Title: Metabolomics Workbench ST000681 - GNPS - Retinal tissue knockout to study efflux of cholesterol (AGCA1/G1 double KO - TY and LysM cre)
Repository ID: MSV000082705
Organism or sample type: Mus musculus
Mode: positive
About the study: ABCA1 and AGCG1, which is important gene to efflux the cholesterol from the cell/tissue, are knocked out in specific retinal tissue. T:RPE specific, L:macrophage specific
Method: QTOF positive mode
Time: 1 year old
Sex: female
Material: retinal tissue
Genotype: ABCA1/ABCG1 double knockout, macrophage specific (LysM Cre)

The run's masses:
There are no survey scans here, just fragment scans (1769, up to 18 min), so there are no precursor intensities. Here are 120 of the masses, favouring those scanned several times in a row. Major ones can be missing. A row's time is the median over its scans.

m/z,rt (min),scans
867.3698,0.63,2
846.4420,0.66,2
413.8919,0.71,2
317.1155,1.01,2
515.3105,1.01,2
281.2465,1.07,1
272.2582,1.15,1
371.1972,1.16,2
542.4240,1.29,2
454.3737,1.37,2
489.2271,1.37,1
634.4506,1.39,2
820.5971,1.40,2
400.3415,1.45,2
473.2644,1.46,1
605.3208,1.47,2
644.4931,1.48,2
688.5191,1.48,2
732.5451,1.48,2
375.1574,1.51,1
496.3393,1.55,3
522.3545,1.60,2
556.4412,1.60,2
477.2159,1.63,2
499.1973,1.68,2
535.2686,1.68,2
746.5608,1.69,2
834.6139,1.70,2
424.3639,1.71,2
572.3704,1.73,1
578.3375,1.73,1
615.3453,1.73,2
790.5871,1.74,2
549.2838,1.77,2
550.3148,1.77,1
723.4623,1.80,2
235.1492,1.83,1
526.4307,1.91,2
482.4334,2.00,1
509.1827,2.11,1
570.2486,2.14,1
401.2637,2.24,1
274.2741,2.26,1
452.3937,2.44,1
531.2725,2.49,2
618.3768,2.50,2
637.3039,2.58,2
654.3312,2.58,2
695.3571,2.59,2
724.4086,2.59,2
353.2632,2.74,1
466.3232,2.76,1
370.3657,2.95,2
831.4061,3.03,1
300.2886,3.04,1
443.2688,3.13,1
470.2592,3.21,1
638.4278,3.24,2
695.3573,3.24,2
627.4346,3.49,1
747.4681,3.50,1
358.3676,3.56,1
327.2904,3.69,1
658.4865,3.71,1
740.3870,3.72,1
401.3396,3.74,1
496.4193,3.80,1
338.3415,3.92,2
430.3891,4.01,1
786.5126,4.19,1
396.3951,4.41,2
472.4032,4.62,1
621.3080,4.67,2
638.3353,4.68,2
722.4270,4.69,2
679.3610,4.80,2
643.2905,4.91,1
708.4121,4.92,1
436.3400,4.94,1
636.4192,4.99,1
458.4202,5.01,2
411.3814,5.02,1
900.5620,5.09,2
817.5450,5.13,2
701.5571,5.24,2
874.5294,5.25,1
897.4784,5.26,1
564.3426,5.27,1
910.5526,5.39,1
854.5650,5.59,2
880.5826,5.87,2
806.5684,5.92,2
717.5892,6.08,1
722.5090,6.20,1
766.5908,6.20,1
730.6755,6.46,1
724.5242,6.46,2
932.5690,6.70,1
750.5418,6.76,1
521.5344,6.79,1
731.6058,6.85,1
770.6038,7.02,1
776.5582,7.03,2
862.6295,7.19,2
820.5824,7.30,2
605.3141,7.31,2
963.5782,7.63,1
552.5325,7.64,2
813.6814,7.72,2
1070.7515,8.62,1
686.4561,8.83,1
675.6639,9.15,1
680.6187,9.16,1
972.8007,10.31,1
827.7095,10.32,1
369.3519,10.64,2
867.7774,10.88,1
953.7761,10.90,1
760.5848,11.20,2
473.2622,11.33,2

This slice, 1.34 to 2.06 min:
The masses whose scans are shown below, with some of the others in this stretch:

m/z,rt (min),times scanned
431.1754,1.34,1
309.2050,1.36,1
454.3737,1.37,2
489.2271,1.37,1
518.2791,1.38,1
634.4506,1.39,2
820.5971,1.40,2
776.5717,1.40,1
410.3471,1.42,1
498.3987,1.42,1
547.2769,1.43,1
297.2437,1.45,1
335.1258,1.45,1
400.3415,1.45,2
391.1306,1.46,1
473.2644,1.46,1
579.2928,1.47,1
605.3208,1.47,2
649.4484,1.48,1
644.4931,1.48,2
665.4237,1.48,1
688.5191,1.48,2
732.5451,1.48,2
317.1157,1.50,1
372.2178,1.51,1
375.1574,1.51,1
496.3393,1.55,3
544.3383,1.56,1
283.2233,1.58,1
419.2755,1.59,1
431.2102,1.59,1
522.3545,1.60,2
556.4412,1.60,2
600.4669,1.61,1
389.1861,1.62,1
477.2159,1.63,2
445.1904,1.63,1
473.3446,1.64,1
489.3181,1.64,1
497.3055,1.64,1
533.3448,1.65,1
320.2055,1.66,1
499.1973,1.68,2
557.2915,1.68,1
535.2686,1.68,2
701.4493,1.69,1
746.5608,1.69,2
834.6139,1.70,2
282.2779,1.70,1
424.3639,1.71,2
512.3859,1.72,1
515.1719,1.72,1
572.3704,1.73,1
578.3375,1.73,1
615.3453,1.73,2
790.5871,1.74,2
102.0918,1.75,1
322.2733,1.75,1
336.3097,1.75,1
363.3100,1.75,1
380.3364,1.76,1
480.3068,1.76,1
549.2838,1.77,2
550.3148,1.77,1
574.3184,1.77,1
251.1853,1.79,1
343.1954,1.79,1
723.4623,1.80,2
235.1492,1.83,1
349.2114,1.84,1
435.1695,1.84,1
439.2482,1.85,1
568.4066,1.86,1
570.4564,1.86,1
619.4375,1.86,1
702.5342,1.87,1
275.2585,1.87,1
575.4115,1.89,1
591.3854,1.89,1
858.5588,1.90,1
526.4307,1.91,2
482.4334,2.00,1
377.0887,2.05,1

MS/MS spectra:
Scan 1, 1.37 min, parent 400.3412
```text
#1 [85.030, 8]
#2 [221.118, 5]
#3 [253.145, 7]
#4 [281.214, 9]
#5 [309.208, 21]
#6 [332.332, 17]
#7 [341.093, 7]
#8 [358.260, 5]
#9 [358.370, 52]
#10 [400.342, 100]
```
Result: The ion is C23H46NO4+.

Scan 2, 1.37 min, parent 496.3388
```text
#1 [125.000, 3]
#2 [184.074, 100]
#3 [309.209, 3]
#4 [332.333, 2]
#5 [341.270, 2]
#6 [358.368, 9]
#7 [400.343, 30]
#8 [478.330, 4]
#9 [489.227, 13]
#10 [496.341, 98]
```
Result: The ion is C24H51NO7P+. Confidence 1.00.
Assigned peaks: m/z 496.341 C24H51NO7P+ precursor; m/z 400.343 C23H46NO4+ loss of CH5O3P; m/z 358.368 C22H48NO2+ loss of C2H3O5P; m/z 184.074 C5H15NO4P+

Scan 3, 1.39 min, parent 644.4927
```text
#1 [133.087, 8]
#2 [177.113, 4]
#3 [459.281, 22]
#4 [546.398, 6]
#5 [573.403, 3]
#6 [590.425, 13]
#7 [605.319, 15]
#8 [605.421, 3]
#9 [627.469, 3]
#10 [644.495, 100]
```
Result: Likely formula C32H66O11 ([M+NH4]+, ion C32H70NO11+).

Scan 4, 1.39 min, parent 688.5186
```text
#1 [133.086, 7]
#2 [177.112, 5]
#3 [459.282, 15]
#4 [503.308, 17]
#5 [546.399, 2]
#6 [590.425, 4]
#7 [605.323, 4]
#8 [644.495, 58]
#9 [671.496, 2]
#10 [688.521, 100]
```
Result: Ion formula probably C34H74NO12+. A better scan would help confirm this.

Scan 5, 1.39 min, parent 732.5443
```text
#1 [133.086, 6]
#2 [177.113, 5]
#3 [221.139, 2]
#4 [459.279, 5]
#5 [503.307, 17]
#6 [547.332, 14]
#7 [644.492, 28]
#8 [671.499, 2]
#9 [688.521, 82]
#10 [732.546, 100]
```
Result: Ion formula probably C36H78NO13+. A better scan would help confirm this.

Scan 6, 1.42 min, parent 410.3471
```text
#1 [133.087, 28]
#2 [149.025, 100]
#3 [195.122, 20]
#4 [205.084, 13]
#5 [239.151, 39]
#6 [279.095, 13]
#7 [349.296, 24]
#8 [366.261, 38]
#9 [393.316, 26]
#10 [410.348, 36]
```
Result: Ion formula probably C21H48NO6+.

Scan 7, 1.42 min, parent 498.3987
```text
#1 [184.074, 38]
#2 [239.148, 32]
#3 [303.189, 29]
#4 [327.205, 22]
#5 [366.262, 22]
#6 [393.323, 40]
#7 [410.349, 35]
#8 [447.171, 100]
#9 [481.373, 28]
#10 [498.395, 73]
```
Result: Losses from the precursor: NH3 to 481.373. Formula: undetermined. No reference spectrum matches.

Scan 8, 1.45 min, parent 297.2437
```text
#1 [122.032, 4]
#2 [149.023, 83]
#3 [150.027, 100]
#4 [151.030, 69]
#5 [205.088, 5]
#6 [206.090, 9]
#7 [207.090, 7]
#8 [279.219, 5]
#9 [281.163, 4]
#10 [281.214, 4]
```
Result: Ion formula probably C18H33O3+. A better scan would help confirm this. Some main peaks are unassigned, so the spectrum may be mixed.

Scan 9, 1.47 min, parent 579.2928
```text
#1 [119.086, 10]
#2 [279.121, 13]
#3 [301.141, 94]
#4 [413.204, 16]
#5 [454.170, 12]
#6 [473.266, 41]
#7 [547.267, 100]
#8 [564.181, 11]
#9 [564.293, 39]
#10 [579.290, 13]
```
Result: Ion formula probably C32H44NaO8+. A better scan would help confirm this. Confidence 0.74.
Assigned peaks: m/z 579.290 C32H44NaO8+ precursor; m/z 547.267 C31H40NaO7+ loss of CH4O; m/z 473.266 C29H38NaO4+ loss of C3H6O4; m/z 301.141 C16H22NaO4+; m/z 279.121 C13H20NaO5+; m/z 119.086 C9H11+

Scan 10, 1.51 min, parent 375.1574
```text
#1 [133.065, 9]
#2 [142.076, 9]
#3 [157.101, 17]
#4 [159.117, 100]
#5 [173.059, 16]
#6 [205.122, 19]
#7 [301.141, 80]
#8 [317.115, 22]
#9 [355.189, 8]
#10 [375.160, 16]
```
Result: Low-mass fragments fit 159.117 C12H15+, 157.101 C12H13+. Formula: undetermined. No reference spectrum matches.

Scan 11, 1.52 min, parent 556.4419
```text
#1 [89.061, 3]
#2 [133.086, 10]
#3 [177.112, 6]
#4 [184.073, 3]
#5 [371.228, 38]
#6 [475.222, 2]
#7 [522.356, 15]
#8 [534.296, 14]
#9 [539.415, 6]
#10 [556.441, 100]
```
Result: [M+NH4]+ of C28H58O9; a weak lead is Octaethylene glycol monododecyl ether, CCCCCCCCCCCCOCCOCCOCCOCCOCCOCCOCCOCCO or something close to it. Confidence 0.68.
Assigned peaks: m/z 556.441 C28H62NO9+ precursor; m/z 539.415 C28H59O9+ loss of NH3; m/z 371.228 C16H35O9+ loss of C12H27N; m/z 177.112 C8H17O4+; m/z 133.086 C6H13O3+; m/z 89.061 C4H9O2+

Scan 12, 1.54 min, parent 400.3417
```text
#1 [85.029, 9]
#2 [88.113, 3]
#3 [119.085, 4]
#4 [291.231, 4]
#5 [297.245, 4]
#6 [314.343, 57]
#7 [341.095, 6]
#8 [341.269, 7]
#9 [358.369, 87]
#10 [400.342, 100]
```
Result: Ion formula probably C23H46NO4+.

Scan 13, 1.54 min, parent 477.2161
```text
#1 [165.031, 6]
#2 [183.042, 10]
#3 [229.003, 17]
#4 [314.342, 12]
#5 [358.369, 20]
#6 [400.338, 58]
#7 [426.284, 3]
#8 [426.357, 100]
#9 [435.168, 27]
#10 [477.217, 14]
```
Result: Ion formula probably C22H39O7P2+. A better scan would help confirm this. Some main peaks are unassigned, so the spectrum may be mixed.

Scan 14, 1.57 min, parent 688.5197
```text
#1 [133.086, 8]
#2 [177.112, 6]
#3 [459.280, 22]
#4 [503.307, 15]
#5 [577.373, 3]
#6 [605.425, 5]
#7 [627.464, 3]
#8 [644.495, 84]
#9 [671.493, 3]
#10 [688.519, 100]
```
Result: Ion formula probably C34H74NO12+. A better scan would help confirm this.

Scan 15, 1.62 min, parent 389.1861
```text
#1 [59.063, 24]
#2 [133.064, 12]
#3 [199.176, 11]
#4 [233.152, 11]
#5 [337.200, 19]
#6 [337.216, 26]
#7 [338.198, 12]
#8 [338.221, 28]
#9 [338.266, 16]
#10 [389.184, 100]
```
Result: Formula: undetermined. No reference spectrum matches.

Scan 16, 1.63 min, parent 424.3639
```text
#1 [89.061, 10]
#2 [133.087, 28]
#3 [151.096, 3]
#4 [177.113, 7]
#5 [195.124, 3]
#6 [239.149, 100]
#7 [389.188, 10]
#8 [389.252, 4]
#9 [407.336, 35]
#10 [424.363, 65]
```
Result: [M+NH4]+ of C22H46O6; probably Laureth-5, CCCCCCCCCCCCOCCOCCOCCOCCOCCO or a near isomer. Confidence 0.78. Likely class: Organooxygen compounds.
Assigned peaks: m/z 424.363 C22H50NO6+ precursor; m/z 407.336 C22H47O6+ loss of NH3; m/z 239.149 C10H23O6+ loss of C12H27N

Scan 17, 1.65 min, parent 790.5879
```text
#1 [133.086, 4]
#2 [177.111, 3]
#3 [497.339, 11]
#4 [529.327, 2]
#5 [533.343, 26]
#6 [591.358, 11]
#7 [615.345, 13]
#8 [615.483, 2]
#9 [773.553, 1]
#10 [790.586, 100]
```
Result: Ion formula probably C39H84NO14+. This spectrum alone may not be enough to confirm it.

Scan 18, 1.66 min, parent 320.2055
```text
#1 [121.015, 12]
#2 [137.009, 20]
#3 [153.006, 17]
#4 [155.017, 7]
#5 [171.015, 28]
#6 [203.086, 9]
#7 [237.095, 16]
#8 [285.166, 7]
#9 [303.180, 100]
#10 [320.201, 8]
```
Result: Losses from the precursor: NH3 to 303.180. Formula candidates: C15H30NO6+, score 0.76; C19H30NOS+, score 0.10. Assuming C15H30NO6+: peaks explained: 303.180 C15H27O6+, 137.009 C3H5O6+. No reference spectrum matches.

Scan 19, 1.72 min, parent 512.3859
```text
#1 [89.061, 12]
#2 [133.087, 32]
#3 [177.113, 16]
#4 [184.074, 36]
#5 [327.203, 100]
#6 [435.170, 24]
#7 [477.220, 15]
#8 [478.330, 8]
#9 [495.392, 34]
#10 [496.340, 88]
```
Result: Low-mass fragments fit 133.087 C6H13O3+, 89.061 C4H9O2+. Formula: undetermined. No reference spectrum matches.

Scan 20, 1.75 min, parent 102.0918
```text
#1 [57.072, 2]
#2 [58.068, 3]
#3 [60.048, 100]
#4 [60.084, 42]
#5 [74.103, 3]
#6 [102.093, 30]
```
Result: Ion formula probably C5H12NO+. Some main peaks are unassigned, so the spectrum may be mixed.

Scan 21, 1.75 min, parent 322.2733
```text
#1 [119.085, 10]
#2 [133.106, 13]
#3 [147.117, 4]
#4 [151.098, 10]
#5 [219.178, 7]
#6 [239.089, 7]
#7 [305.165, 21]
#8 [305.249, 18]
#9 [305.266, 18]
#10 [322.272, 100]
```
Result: Losses from the precursor: NH3 to 305.249. Low-mass fragments fit 147.117 C11H15+, 119.085 C9H11+. Formula: undetermined. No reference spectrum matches.

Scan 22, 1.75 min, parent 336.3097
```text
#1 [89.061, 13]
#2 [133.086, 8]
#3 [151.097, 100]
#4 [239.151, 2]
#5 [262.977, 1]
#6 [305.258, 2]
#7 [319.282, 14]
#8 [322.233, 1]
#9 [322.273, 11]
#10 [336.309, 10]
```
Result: [M+NH4]+ of C18H38O4; a weak lead is Triethylene Glycol Monododecyl Ether, CCCCCCCCCCCCOCCOCCOCCO or something close to it. Confidence 0.69.
Assigned peaks: m/z 336.309 C18H42NO4+ precursor; m/z 151.097 C6H15O4+ loss of C12H27N

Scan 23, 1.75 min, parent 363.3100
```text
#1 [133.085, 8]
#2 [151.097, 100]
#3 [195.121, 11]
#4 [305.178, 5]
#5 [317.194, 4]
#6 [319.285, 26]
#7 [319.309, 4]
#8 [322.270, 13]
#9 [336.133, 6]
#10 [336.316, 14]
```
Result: [M+H]+ of C20H42O5; a weak lead is 3,6,9,12-Tetraoxatetracosan-1-ol, CCCCCCCCCCCCOCCOCCOCCOCCO or something close to it. A better scan would help confirm this. Confidence 0.54.
Candidates for C20H42O5 [M+H]+, with the chance of each: 3,6,9,12-Tetraoxatetracosan-1-ol, CCCCCCCCCCCCOCCOCCOCCOCCO 0.32; 2-[2-[2-(2-dodecan-2-yloxyethoxy)ethoxy]ethoxy]ethanol, CCCCCCCCCCC(C)OCCOCCOCCOCCO 0.05; none of these 0.63
Assigned peaks: m/z 319.285 C18H39O4+ loss of C2H4O; m/z 151.097 C6H15O4+

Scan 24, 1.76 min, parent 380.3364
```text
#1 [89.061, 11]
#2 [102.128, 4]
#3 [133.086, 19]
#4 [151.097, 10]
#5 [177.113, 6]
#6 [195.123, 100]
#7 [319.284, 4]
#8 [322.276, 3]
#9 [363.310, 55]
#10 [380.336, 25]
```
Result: Comes out with scan 23, and the two masses fit one molecule, C20H42O5, as [M+H]+ there and [M+NH4]+ here. [M+NH4]+ of C20H42O5; probably 3,6,9,12-Tetraoxatetracosan-1-ol, CCCCCCCCCCCCOCCOCCOCCOCCO or a near isomer. Confidence 0.79. Likely class: Organooxygen compounds.
Assigned peaks: m/z 380.336 C20H46NO5+ precursor; m/z 363.310 C20H43O5+ loss of NH3; m/z 319.284 C18H39O4+ loss of C2H7NO; m/z 195.123 C8H19O5+ loss of C12H27N; m/z 151.097 C6H15O4+

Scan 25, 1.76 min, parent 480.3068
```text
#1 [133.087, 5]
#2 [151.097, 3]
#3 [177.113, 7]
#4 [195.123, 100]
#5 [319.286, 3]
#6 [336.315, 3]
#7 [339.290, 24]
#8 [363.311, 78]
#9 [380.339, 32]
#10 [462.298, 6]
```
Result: The ion is C23H47NO7P+.

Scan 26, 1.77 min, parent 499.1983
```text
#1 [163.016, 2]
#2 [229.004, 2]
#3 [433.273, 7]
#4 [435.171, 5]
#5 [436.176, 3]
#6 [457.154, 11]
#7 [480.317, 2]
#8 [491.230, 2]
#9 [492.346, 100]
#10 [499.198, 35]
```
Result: Ion formula probably C22H38NaO7P2+. This ion alone may not settle the call. Some main peaks are unassigned, so the spectrum may be mixed.

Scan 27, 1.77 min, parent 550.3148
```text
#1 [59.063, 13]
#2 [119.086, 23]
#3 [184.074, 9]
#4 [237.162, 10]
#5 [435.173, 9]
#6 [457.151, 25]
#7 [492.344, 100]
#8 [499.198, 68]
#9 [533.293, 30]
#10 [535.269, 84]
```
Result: Losses from the precursor: NH3 to 533.293. Low-mass fragments fit 119.086 C9H11+. Formula: undetermined. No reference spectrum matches.

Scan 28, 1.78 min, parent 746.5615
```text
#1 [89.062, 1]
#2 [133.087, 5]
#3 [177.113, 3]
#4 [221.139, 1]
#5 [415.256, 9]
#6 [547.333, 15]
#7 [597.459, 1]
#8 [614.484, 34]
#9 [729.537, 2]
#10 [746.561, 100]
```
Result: Ion formula probably C37H80NO13+. A better scan would help confirm this.

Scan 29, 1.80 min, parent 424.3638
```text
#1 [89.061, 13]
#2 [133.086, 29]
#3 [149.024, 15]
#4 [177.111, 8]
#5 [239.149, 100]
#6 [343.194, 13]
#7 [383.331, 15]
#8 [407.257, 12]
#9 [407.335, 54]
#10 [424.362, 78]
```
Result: [M+NH4]+ of C22H46O6; a weak lead is Laureth-5, CCCCCCCCCCCCOCCOCCOCCOCCOCCO or something close to it. A better scan would help confirm this. Confidence 0.55.
Assigned peaks: m/z 424.362 C22H50NO6+ precursor; m/z 239.149 C10H23O6+ loss of C12H27N

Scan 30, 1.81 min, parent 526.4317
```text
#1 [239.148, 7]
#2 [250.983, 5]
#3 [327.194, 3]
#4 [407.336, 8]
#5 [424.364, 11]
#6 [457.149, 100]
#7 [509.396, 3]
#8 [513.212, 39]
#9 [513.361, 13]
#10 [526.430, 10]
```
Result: Ion formula probably C27H60NO8+. A better scan would help confirm this. Some main peaks are unassigned, so the spectrum may be mixed.

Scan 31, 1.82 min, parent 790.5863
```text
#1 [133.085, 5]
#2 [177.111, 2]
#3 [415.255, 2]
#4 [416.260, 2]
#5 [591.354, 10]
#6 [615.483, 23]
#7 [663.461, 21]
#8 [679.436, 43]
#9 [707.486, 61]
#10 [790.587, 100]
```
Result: Ion formula probably C39H84NO14+. This spectrum alone may not be enough to confirm it. Some main peaks are unassigned, so the spectrum may be mixed.

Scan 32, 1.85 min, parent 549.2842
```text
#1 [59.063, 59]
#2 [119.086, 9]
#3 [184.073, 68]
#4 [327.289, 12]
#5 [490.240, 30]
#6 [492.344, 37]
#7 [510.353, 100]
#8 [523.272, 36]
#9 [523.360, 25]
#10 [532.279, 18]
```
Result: Low-mass fragments fit 119.086 C9H11+. Formula: undetermined. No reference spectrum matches.

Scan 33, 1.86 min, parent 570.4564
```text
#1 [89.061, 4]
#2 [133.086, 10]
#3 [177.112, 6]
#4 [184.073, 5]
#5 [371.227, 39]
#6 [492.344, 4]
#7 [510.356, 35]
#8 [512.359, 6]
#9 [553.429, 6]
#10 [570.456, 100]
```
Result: Likely formula C29H60O9 ([M+NH4]+, ion C29H64NO9+). Confidence 0.90.
Candidates for C29H60O9 [M+NH4]+, with the chance of each: CCCCCCCCCCCC(C)OCCOCCOCCOCCOCCOCCOCCOCCO 0.23; CCCCCCCCCCCCCOCCOCCOCCOCCOCCOCCOCCOCCO 0.06; CCCCCCC(CCCCCC)OCCOCCOCCOCCOCCOCCOCCOCCO (in silico) 0.03; none of these 0.68
Assigned peaks: m/z 570.456 C29H64NO9+ precursor; m/z 371.227 C16H35O9+ loss of C13H29N; m/z 177.112 C8H17O4+; m/z 133.086 C6H13O3+; m/z 89.061 C4H9O2+

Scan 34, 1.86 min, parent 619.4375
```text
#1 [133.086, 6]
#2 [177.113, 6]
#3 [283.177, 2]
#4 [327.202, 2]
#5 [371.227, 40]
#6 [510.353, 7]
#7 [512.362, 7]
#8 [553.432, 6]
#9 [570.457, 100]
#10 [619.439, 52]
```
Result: Ion formula probably C31H64NaO10+. This ion alone may not settle the call. Some main peaks are unassigned, so the spectrum may be mixed.

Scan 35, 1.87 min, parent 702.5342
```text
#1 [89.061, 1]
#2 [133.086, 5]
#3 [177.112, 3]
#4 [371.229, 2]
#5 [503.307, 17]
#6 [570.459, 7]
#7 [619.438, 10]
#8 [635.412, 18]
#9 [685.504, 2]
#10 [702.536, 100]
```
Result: Ion formula probably C35H76NO12+.

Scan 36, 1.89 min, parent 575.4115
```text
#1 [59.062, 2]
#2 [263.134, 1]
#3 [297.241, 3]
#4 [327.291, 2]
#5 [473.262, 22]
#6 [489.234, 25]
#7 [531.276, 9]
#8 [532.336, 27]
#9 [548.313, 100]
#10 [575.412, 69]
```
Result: Appears at about the same time as scan 33, and together they fit one molecule, C29H60O9, as [M+NH4]+ there and [M+Na]+ here. That would make the ion C29H60NaO9+.

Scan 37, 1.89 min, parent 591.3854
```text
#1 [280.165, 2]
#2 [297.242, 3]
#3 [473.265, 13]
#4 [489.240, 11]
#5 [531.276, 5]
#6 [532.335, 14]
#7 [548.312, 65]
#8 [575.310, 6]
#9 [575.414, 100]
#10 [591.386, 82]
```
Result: Elutes with scan 33, and the two masses fit one molecule, C29H60O9, as [M+NH4]+ there and [M+K]+ here. That would make the ion C29H60KO9+.

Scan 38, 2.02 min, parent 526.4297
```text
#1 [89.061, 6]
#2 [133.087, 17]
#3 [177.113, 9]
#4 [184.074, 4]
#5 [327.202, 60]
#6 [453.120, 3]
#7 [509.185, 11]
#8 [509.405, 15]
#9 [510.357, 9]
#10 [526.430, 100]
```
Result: Likely formula C27H56O8 ([M+NH4]+, ion C27H60NO8+). Confidence 0.91.
Assigned peaks: m/z 526.430 C27H60NO8+ precursor; m/z 509.405 C27H57O8+ loss of NH3; m/z 327.202 C14H31O8+ loss of C13H29N

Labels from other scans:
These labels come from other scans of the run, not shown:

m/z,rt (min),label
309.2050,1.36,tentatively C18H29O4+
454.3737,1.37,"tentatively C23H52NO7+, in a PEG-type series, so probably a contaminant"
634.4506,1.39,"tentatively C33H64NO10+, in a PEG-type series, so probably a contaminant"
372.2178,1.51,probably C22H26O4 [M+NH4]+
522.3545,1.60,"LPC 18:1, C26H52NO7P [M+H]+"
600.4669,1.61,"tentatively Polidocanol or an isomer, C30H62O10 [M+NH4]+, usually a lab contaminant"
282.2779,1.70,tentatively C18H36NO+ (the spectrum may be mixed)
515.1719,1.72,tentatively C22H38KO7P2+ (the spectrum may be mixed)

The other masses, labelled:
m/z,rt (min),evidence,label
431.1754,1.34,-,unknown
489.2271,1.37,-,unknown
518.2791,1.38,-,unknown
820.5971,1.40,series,"probably an ethoxylated polymer, one of a series with steps of C2H4O"
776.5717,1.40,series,"probably an ethoxylated polymer, one of a series with steps of C2H4O"
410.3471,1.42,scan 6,"tentatively C21H48NO6+, in a PEG-type series, so probably a contaminant"
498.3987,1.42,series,"probably an ethoxylated polymer, one of a series with steps of C2H4O"
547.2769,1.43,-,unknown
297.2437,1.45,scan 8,tentatively C18H33O3+ (the spectrum may be mixed)
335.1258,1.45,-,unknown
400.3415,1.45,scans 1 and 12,probably C23H46NO4+
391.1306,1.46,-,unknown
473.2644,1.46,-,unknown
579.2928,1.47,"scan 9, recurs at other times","tentatively C32H44NaO8+ (perhaps background, or a peak's tail)"
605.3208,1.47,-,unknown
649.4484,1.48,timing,"probably [M+Na]+ of the molecule that gives 644.4931 (C32H66O11), in a PEG-type series, so probably a contaminant"
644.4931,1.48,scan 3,"probably C32H66O11 [M+NH4]+, in a PEG-type series, so probably a contaminant"
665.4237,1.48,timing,"probably [M+K]+ of the molecule that gives 644.4931 (C32H66O11), in a PEG-type series, so probably a contaminant"
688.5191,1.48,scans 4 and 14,"tentatively C34H74NO12+, in a PEG-type series, so probably a contaminant"
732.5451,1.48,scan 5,"tentatively C36H78NO13+, in a PEG-type series, so probably a contaminant"
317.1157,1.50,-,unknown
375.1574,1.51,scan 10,unknown
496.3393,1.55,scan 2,C24H51NO7P+
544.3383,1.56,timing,probably [M+Na]+ of the molecule that gives 522.3545 (LPC 18:1)
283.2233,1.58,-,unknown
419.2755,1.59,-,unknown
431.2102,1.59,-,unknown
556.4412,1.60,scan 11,"tentatively Octaethylene glycol monododecyl ether or an isomer, C28H58O9 [M+NH4]+, usually a lab contaminant"
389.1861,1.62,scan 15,unknown
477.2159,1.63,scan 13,tentatively C22H39O7P2+ (the spectrum may be mixed)
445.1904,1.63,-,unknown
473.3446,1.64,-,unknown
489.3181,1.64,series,"probably an ethoxylated polymer, one of a series with steps of C2H4O"
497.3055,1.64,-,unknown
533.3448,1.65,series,"probably an ethoxylated polymer, one of a series with steps of C2H4O"
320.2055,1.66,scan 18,unknown
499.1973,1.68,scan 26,tentatively C22H38NaO7P2+ (the spectrum may be mixed)
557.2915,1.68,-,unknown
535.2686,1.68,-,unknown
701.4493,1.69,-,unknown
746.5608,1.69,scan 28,tentatively C37H80NO13+
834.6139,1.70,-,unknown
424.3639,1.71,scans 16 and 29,"likely Laureth-5 or an isomer, C22H46O6 [M+NH4]+, usually a lab contaminant"
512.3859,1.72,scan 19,unknown
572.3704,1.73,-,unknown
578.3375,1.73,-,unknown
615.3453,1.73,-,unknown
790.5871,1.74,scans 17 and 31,tentatively C39H84NO14+
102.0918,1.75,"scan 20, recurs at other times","tentatively C5H12NO+ (the spectrum may be mixed) (perhaps background, or a peak's tail)"
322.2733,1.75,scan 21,unknown
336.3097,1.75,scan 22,"tentatively Triethylene Glycol Monododecyl Ether or an isomer, C18H38O4 [M+NH4]+, usually a lab contaminant"
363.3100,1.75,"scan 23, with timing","probably [M+H]+ of the molecule that gives 380.3364 (likely 3,6,9,12-Tetraoxatetracosan-1-ol or an isomer), usually a lab contaminant"
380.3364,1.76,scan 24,"likely 3,6,9,12-Tetraoxatetracosan-1-ol or an isomer, C20H42O5 [M+NH4]+, usually a lab contaminant"
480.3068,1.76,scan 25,probably C23H47NO7P+
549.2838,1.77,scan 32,unknown
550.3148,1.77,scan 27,unknown
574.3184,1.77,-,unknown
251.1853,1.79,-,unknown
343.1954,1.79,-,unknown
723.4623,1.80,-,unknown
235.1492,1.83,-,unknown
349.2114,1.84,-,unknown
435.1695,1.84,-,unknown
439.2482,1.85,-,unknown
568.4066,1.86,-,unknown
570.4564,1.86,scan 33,probably C29H60O9 [M+NH4]+
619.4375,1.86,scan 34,tentatively C31H64NaO10+ (the spectrum may be mixed)
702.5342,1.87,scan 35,tentatively C35H76NO12+
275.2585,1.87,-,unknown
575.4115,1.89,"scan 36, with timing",probably [M+Na]+ of the molecule that gives 570.4564 (C29H60O9)
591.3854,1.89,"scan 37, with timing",probably [M+K]+ of the molecule that gives 570.4564 (C29H60O9)
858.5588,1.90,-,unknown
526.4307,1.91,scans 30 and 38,probably C27H56O8 [M+NH4]+
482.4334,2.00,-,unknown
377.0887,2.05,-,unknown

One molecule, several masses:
- At 1.48 min, 3 masses probably come from one molecule, C32H66O11, in a PEG-type series, so probably a contaminant: 644.4931 [M+NH4]+, 649.4484 [M+Na]+ and 665.4237 [M+K]+.
- At 1.60 min, 2 masses probably come from one molecule, LPC 18:1 (C26H52NO7P): 522.3545 [M+H]+ and 544.3383 [M+Na]+.
- At 1.76 min, 2 masses probably come from one molecule, likely 3,6,9,12-Tetraoxatetracosan-1-ol or an isomer (C20H42O5), usually a lab contaminant: 380.3364 [M+NH4]+ and 363.3100 [M+H]+.
- At 1.86 min, 3 masses probably come from one molecule, C29H60O9: 570.4564 [M+NH4]+, 575.4115 [M+Na]+ and 591.3854 [M+K]+.